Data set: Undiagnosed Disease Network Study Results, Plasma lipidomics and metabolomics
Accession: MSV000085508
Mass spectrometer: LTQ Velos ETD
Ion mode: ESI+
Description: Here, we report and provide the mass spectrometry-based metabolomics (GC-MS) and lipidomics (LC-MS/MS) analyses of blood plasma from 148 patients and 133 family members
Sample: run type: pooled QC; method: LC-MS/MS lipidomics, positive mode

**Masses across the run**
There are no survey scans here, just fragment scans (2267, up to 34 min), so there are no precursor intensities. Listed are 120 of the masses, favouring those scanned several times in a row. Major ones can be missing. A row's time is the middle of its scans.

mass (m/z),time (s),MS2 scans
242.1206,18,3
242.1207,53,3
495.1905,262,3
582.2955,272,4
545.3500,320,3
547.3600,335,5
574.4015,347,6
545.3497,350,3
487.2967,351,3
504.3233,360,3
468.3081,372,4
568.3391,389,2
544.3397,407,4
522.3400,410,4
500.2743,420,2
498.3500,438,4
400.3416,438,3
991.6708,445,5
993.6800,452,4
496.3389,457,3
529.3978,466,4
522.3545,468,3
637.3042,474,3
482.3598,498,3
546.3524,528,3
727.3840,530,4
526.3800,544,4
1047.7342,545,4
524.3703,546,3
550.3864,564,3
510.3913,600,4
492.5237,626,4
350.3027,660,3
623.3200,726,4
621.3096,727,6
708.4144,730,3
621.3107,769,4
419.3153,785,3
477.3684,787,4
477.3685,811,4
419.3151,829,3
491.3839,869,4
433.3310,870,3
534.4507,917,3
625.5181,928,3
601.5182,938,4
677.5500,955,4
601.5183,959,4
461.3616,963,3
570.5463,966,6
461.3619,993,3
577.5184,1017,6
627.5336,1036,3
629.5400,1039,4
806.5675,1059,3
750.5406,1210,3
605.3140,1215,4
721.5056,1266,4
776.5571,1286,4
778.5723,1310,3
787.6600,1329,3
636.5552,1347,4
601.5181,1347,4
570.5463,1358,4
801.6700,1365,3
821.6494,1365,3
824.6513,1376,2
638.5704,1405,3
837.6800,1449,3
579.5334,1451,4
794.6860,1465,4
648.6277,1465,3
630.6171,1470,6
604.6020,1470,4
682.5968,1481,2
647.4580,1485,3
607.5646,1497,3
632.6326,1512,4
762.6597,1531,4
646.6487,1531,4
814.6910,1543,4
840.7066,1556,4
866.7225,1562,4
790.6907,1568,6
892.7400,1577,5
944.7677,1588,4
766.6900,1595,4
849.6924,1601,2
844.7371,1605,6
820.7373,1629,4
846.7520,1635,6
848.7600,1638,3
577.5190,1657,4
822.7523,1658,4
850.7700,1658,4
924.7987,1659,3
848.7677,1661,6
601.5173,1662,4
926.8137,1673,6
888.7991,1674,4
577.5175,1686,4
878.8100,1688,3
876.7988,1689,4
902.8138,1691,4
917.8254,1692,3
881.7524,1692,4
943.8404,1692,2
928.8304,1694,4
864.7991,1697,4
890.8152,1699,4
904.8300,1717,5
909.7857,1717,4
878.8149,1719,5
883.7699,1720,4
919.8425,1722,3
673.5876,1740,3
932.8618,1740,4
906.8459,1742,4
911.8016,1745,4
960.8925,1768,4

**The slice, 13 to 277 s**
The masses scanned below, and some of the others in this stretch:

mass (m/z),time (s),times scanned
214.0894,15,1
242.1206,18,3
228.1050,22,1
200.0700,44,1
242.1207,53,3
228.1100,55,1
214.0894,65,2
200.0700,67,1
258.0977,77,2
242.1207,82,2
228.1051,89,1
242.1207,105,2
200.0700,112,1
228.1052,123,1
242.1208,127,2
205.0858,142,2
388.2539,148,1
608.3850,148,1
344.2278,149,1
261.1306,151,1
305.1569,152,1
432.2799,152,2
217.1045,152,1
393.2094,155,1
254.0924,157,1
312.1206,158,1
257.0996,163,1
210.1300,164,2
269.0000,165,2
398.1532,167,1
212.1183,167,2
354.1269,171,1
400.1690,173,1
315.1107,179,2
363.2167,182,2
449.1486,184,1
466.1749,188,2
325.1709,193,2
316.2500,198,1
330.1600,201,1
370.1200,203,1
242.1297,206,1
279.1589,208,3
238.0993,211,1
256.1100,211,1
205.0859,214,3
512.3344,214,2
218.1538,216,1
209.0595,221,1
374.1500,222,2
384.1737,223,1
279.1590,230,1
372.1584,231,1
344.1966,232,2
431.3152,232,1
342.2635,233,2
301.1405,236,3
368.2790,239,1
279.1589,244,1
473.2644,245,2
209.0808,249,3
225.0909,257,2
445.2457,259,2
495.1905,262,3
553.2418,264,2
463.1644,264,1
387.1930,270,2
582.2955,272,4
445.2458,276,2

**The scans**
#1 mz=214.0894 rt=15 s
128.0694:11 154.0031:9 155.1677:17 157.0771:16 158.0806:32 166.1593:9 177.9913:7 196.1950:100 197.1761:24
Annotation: Tentative composition C10H16NO2S+. Some main peaks are unassigned, so the spectrum may be mixed.

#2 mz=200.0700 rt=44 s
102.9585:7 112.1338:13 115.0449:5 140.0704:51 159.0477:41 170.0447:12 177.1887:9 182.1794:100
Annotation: Formula: undetermined. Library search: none.

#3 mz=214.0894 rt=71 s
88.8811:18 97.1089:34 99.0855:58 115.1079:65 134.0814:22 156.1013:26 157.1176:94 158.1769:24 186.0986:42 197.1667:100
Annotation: Tentative composition C10H16NO2S+. Some main peaks are unassigned, so the spectrum may be mixed.

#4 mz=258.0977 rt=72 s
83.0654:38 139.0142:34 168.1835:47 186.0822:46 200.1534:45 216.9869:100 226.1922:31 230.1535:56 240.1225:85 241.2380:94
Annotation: Formula: undetermined. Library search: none.

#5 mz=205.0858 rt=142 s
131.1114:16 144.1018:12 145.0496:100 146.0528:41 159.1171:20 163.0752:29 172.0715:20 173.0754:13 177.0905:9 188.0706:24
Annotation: Tentative composition C12H13O3+. A better scan would help confirm this.

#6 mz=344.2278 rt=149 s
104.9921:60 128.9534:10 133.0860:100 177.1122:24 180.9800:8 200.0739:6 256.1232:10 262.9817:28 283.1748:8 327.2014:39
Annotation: [M+NH4]+ of C14H30O8: heptaethylene glycol, OCCOCCOCCOCCOCCOCCOCCO. Class: Organooxygen compounds.
Chance of each structure for C14H30O8 [M+NH4]+:
- heptaethylene glycol, OCCOCCOCCOCCOCCOCCOCCO: 0.92
- not listed: 0.08
Peaks:
- 133.0860 C6H13O3+ (*CCOCCOCCO)
- 177.1122 C8H17O4+ (*CCOCCOCCOCCO)
- 283.1748 C12H27O7+ (*OCCOCCOCCOCCOCCOCCO)
- 327.2014 C14H31O8+ (NH3 lost)

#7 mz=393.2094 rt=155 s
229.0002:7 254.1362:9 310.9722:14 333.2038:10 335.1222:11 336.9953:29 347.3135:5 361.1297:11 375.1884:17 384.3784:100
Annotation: Tentative composition C16H34NaO9+. This ion alone may not settle the call. Some main peaks are unassigned, so the spectrum may be mixed.

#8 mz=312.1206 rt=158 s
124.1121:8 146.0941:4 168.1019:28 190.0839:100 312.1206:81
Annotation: [M+Na]+ of C16H19NO4: Benzoylecgonine, CN1C2CCC1C(C(=O)O)C(OC(=O)c1ccccc1)C2. Class: Benzene and substituted derivatives.
Chance of each structure for C16H19NO4 [M+Na]+:
- Benzoylecgonine, CN1C2CCC1C(C(=O)O)C(OC(=O)c1ccccc1)C2: 0.93
- not listed: 0.07
Peaks:
- 124.1121 C8H14N+
- 146.0941 C8H13NNa+
- 168.1019 C9H14NO2+ (*C1CC2CCC(C1C(=O)O)N2C)
- 190.0839 C9H13NNaO2+
- 312.1206 C16H19NNaO4+ precursor

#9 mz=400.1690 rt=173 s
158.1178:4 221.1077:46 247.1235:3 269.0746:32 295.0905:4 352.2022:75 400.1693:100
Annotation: Putatively Quetiapine Sulfoxide (C21H25N3O3S, [M+H]+): O=S1c2ccccc2N=C(N2CCN(CCOCCO)CC2)c2ccccc21. Belongs to Benzothiazepines.
Peaks:
- 158.1178 C8H16NO2+
- 221.1077 C15H13N2+
- 269.0746 C15H13N2OS+
- 295.0905 C17H15N2OS+
- 352.2022 C21H26N3O2+ (OS lost)
- 400.1693 C21H26N3O3S+ precursor

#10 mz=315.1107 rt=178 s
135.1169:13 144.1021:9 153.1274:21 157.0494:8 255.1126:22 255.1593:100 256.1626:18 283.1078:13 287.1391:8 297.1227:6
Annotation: Small ions: 157.0494 C7H9O4+, 153.1274 C10H17O+, 144.1021 C7H14NO2+, 135.1169 C10H15+. Formula: undetermined. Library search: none.

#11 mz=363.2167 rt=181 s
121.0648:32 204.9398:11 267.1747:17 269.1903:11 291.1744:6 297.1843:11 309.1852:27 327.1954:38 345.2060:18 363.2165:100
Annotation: [M+H]+, C21H30O5, CC12CCC(=O)C=C1CCC1C2C(O)CC2(C)C1CCC2(O)C(=O)CO, Hydrocortisone [level 2]. Compound class: Lipids and lipid-like molecules > Steroids and steroid derivatives.
Peaks:
- 121.0648 C8H9O+
- 267.1747 C19H23O+
- 269.1903 C19H25O+ (C2H6O4 lost)
- 291.1744 C21H23O+
- 297.1843 C20H25O2+
- 309.1852 C21H25O2+ (3 H2O lost)
- 327.1954 C21H27O3+ (2 H2O lost)
- 345.2060 C21H29O4+ (H2O lost)
- 363.2165 C21H31O5+ precursor

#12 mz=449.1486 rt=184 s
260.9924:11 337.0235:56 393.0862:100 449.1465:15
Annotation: Mass differences fit C4H8 to 393.0862. Tentative formulas, best first: C24H27NaO5P+, score 0.13. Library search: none.

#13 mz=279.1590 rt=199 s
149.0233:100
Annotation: C16H23O4+; most likely C16H22O4 as [M+H]+. No structure assigned. Class: Benzene and substituted derivatives.
Chance of each structure for C16H22O4 [M+H]+:
- Dibutyl phthalate, CCCCOC(=O)c1ccccc1C(=O)OCCCC: 0.29
- Diisobutyl phthalate, CC(C)COC(=O)c1ccccc1C(=O)OCC(C)C: 0.07
- Octyl hydrogen phthalate, CCCCCCCCOC(=O)c1ccccc1C(=O)O: 0.06
- not listed: 0.58
Peaks:
- 149.0233 C8H5O3+

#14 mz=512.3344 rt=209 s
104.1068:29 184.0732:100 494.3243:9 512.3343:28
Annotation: Tentatively the lipid LPC 16:0;O (C24H50NO8P, [M+H]+).
Peaks:
- 104.1068 C5H14NO+
- 184.0732 C5H15NO4P+
- 494.3243 C24H49NO7P+ (H2O lost)
- 512.3343 C24H51NO8P+ precursor

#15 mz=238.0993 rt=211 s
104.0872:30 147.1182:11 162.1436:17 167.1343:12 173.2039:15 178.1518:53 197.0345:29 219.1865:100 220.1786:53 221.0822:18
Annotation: Tentative composition C13H17ClNO+. This ion alone may not settle the call. Some main peaks are unassigned, so the spectrum may be mixed.

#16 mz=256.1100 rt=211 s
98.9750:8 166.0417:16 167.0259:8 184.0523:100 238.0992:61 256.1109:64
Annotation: Tentatively Radafaxine, CC1NC(C)(C)COC1(O)c1cccc(Cl)c1 or a related isomer (C13H18ClNO2, [M+H]+).
Chance of each structure for C13H18ClNO2 [M+H]+:
- Radafaxine, CC1NC(C)(C)COC1(O)c1cccc(Cl)c1: 0.42
- hydroxybupropion, CC(NC(C)(C)CO)C(=O)c1cccc(Cl)c1: 0.37
- 2-(4-chlorophenyl)-3,5,5-trimethylmorpholin-2-ol, CC1NC(C)(C)COC1(O)c1ccc(Cl)cc1: 0.03
- not listed: 0.18
Peaks:
- 166.0417 C9H9ClN+ (C4H10O2 lost)
- 167.0259 C9H8ClO+ (C4H11NO lost)
- 184.0523 C9H11ClNO+ (C4H8O lost)
- 238.0992 C13H17ClNO+ (H2O lost)
- 256.1109 C13H19ClNO2+ precursor

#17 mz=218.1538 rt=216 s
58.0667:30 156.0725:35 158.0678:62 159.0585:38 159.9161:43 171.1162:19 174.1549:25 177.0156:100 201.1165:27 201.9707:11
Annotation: Tentative composition C14H20NO+. A better scan would help confirm this. Some main peaks are unassigned, so the spectrum may be mixed.

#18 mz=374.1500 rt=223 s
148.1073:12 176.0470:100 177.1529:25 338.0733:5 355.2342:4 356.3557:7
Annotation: Tentative composition C19H21FN3O4+. A better scan would help confirm this.
Peaks:
- 148.1073 C5H14N3O2+
- 176.0470 C5H7FN3O3+

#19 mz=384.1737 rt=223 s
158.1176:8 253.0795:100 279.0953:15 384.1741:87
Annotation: [M+H]+ of C21H25N3O2S: Quetiapine, OCCOCCN1CCN(C2=Nc3ccccc3Sc3ccccc32)CC1. Class: Benzothiazepines.
Chance of each structure for C21H25N3O2S [M+H]+:
- Quetiapine, OCCOCCN1CCN(C2=Nc3ccccc3Sc3ccccc32)CC1: 0.93
- not listed: 0.07
Peaks:
- 158.1176 C8H16NO2+
- 253.0795 C15H13N2S+
- 279.0953 C17H15N2S+
- 384.1741 C21H26N3O2S+ precursor

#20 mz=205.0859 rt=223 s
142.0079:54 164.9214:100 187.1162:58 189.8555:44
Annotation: Tentative composition C12H13O3+. A better scan would help confirm this.

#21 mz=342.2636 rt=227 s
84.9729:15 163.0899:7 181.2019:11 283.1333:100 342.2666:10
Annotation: Tentative composition C19H36NO4+. A better scan would help confirm this. Some main peaks are unassigned, so the spectrum may be mixed.

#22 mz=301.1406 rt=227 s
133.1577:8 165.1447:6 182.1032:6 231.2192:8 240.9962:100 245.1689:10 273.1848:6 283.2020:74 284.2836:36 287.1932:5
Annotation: Composition C16H22NaO4+; not identified further. This ion alone may not settle the call.

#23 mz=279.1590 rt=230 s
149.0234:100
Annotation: C16H23O4+; most likely C16H22O4 as [M+H]+. No structure assigned. Class: Benzene and substituted derivatives.
Peaks:
- 149.0234 C8H5O3+

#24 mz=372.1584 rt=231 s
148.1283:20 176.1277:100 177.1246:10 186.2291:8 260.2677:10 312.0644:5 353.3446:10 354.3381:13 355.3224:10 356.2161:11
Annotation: Composition C19H23ClN5O+; not identified further. A better scan would help confirm this.

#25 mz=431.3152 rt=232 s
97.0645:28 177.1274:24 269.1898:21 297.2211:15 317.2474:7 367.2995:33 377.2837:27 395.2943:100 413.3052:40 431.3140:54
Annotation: C27H42O4, [M+H]+: CC(CCCC(C)C1CCC2C3C(O)CC4=CC(=O)CCC4(C)C3CCC12C)C(=O)O or an isomer (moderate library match). Belongs to Steroids and steroid derivatives.
Peaks:
- 97.0645 C6H9O+
- 177.1274 C12H17O+
- 269.1898 C19H25O+
- 297.2211 C21H29O+
- 317.2474 C21H33O2+
- 367.2995 C26H39O+ (CH2O2 + H2O lost)
- 377.2837 C27H37O+ (3 H2O lost)
- 395.2943 C27H39O2+ (2 H2O lost)
- 413.3052 C27H41O3+ (H2O lost)
- 431.3140 C27H43O4+ precursor

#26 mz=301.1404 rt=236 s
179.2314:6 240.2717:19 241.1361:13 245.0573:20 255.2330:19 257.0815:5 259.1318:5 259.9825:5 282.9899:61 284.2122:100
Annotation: Composition C16H22NaO4+; not identified further. This ion alone may not settle the call.

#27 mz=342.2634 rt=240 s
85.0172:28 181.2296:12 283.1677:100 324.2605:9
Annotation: Composition C19H36NO4+; not identified further. A better scan would help confirm this. Some main peaks are unassigned, so the spectrum may be mixed.

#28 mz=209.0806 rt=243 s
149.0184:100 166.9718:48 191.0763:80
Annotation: Tentative composition C11H13O4+. A better scan would help confirm this. Some main peaks are unassigned, so the spectrum may be mixed.

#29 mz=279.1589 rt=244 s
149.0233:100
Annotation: C16H23O4+; most likely C16H22O4 as [M+H]+. No structure assigned. Class: Benzene and substituted derivatives.
Chance of each structure for C16H22O4 [M+H]+:
- Dibutyl phthalate, CCCCOC(=O)c1ccccc1C(=O)OCCCC: 0.27
- Diisobutyl phthalate, CC(C)COC(=O)c1ccccc1C(=O)OCC(C)C: 0.08
- Octyl hydrogen phthalate, CCCCCCCCOC(=O)c1ccccc1C(=O)O: 0.06
- not listed: 0.59
Peaks:
- 149.0233 C8H5O3+

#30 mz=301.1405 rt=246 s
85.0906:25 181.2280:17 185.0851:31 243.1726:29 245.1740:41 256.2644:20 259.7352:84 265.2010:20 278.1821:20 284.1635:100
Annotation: Composition C16H22NaO4+; not identified further. This ion alone may not settle the call.

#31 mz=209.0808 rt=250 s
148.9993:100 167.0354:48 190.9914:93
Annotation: Tentative composition C11H13O4+. A better scan would help confirm this. Some main peaks are unassigned, so the spectrum may be mixed.

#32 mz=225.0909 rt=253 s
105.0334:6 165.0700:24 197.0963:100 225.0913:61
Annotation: [M+H-H2O]+ of C15H14O3; best candidate, uncertain: methyl 2-hydroxy-2,2-diphenylacetate, COC(=O)C(O)(c1ccccc1)c1ccccc1.
Chance of each structure for C15H14O3 [M+H-H2O]+:
- methyl 2-hydroxy-2,2-diphenylacetate, COC(=O)C(O)(c1ccccc1)c1ccccc1: 0.69
- not listed: 0.31
Peaks:
- 105.0334 C7H5O+
- 165.0700 C13H9+ (C2H4O2 lost)
- 197.0963 C14H13O+ (CO lost)
- 225.0913 C15H13O2+ precursor

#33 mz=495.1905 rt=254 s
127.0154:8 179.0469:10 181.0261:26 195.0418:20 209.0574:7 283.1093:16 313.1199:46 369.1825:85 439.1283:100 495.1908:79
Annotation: Mass differences fit C4H8 to 439.1283. Tentative formulas, best first: C21H37O9P2+, score 0.81. Top candidate: [M+H]+ of C21H36O9P2. If C21H37O9P2+: assigned product ions: 439.1283 C17H29O9P2+, 369.1825 C19H30O5P+, 313.1199 C15H22O5P+, 283.1093 C14H20O4P+, 209.0574 C7H14O5P+, 195.0418 C6H12O5P+, 181.0261 C5H10O5P+, 179.0469 C6H12O4P+, 127.0154 C2H8O4P+. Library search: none.

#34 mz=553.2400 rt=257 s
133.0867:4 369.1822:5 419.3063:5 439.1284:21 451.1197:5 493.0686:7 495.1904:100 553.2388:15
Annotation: Tentative composition C29H38NaO9+. A better scan would help confirm this. Some main peaks are unassigned, so the spectrum may be mixed.

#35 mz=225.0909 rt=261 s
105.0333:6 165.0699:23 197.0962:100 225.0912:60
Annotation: [M+H-H2O]+ of C15H14O3; best candidate, uncertain: methyl 2-hydroxy-2,2-diphenylacetate, COC(=O)C(O)(c1ccccc1)c1ccccc1.
Chance of each structure for C15H14O3 [M+H-H2O]+:
- methyl 2-hydroxy-2,2-diphenylacetate, COC(=O)C(O)(c1ccccc1)c1ccccc1: 0.69
- not listed: 0.31
Peaks:
- 105.0333 C7H5O+
- 165.0699 C13H9+ (C2H4O2 lost)
- 197.0962 C14H13O+ (CO lost)
- 225.0912 C15H13O2+ precursor

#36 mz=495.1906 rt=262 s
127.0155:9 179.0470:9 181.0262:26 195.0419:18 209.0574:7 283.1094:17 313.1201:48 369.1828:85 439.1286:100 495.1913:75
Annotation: Mass differences fit C4H8 to 439.1286. Tentative formulas, best first: C21H37O9P2+, score 0.59. Top candidate: [M+H]+ of C21H36O9P2. If C21H37O9P2+: peaks explained: 439.1286 C17H29O9P2+, 369.1828 C19H30O5P+, 313.1201 C15H22O5P+, 283.1094 C14H20O4P+, 209.0574 C7H14O5P+, 195.0419 C6H12O5P+, 181.0262 C5H10O5P+, 179.0470 C6H12O4P+, 127.0155 C2H8O4P+. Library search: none.

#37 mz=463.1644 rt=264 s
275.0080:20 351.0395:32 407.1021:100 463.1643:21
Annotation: Mass differences fit C4H8 to 407.1021. Tentative formulas, best first: C20H33O8P2+, score 0.17. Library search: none.

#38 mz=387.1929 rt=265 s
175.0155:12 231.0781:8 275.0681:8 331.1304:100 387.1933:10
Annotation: Mass differences fit C4H8 to 331.1304. Tentative formulas, best first: C19H32O6P+, score 0.35. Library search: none.

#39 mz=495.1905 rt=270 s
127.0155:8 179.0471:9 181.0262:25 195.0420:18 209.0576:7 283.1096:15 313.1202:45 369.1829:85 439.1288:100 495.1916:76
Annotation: Mass differences fit C4H8 to 439.1288. Tentative formulas, best first: C21H37O9P2+, score 0.79. Top candidate: [M+H]+ of C21H36O9P2. If C21H37O9P2+: assigned product ions: 439.1288 C17H29O9P2+, 369.1829 C19H30O5P+, 313.1202 C15H22O5P+, 283.1096 C14H20O4P+, 209.0576 C7H14O5P+, 195.0420 C6H12O5P+, 181.0262 C5H10O5P+, 179.0471 C6H12O4P+, 127.0155 C2H8O4P+. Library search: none.

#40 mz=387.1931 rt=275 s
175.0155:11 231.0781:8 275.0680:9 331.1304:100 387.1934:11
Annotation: Mass differences fit C4H8 to 331.1304. Tentative formulas, best first: C19H32O6P+, score 0.20. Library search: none.

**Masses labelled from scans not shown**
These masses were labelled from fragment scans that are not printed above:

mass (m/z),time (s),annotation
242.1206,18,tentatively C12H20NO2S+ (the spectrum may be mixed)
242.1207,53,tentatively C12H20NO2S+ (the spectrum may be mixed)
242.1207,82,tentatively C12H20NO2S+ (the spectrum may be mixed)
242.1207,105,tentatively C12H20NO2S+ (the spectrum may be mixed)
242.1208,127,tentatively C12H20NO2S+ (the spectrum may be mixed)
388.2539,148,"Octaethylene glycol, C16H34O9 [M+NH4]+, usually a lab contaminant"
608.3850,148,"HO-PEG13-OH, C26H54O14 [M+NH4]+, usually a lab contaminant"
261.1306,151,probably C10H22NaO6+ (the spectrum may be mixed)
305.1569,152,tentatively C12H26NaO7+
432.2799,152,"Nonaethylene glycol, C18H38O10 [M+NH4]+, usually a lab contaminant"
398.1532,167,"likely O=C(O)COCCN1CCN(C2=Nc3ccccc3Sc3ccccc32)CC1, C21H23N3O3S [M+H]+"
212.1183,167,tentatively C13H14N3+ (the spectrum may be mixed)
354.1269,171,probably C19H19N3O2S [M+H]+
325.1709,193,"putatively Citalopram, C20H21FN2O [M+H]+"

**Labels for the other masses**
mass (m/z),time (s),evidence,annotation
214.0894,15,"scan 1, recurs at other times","tentatively C10H16NO2S+ (the spectrum may be mixed) (perhaps background, or a peak's tail)"
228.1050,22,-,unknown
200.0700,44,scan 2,unknown
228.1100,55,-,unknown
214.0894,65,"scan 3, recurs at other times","tentatively C10H16NO2S+ (the spectrum may be mixed) (perhaps background, or a peak's tail)"
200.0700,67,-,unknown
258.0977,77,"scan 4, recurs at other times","unknown (perhaps background, or a peak's tail)"
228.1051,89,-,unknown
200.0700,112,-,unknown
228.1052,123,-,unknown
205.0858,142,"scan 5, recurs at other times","tentatively C12H13O3+ (perhaps background, or a peak's tail)"
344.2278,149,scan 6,"heptaethylene glycol, C14H30O8 [M+NH4]+, usually a lab contaminant"
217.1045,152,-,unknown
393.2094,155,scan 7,tentatively C16H34NaO9+ (the spectrum may be mixed)
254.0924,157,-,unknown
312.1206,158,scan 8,"Benzoylecgonine, C16H19NO4 [M+Na]+"
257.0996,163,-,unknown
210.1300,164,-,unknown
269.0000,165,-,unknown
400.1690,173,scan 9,"putatively Quetiapine Sulfoxide, C21H25N3O3S [M+H]+"
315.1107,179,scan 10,unknown
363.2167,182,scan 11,"putatively Hydrocortisone, C21H30O5 [M+H]+"
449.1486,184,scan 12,unknown
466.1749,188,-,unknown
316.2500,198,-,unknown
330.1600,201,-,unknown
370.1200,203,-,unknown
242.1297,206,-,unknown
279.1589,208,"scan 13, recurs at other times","probably C16H22O4 [M+H]+ (perhaps background, or a peak's tail)"
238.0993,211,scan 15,tentatively C13H17ClNO+ (the spectrum may be mixed)
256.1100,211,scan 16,"tentatively Radafaxine or an isomer, C13H18ClNO2 [M+H]+"
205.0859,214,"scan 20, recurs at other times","tentatively C12H13O3+ (perhaps background, or a peak's tail)"
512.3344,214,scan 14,"tentatively LPC 16:0;O, C24H50NO8P [M+H]+"
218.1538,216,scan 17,tentatively C14H20NO+ (the spectrum may be mixed)
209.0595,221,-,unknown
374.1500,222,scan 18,tentatively C19H21FN3O4+
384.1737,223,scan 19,"Quetiapine, C21H25N3O2S [M+H]+"
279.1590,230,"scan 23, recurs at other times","probably C16H22O4 [M+H]+ (perhaps background, or a peak's tail)"
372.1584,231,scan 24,probably C19H23ClN5O+
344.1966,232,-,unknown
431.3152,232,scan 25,"tentatively CC(CCCC(C)C1CCC2C3C(O)CC4=CC(=O)CCC4(C)C3CCC12C)C(=O)O or an isomer, C27H42O4 [M+H]+"
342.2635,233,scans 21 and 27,tentatively C19H36NO4+ (the spectrum may be mixed)
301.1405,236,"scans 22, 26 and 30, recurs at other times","probably C16H22NaO4+ (perhaps background, or a peak's tail)"
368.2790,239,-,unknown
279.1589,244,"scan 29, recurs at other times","probably C16H22O4 [M+H]+ (perhaps background, or a peak's tail)"
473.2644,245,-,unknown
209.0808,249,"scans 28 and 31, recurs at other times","tentatively C11H13O4+ (the spectrum may be mixed) (perhaps background, or a peak's tail)"
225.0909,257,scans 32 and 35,"tentatively methyl 2-hydroxy-2,2-diphenylacetate, C15H14O3 [M+H-H2O]+"
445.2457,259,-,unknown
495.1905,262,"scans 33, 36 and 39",unknown
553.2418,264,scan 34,tentatively C29H38NaO9+ (the spectrum may be mixed)
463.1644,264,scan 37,unknown
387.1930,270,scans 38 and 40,unknown
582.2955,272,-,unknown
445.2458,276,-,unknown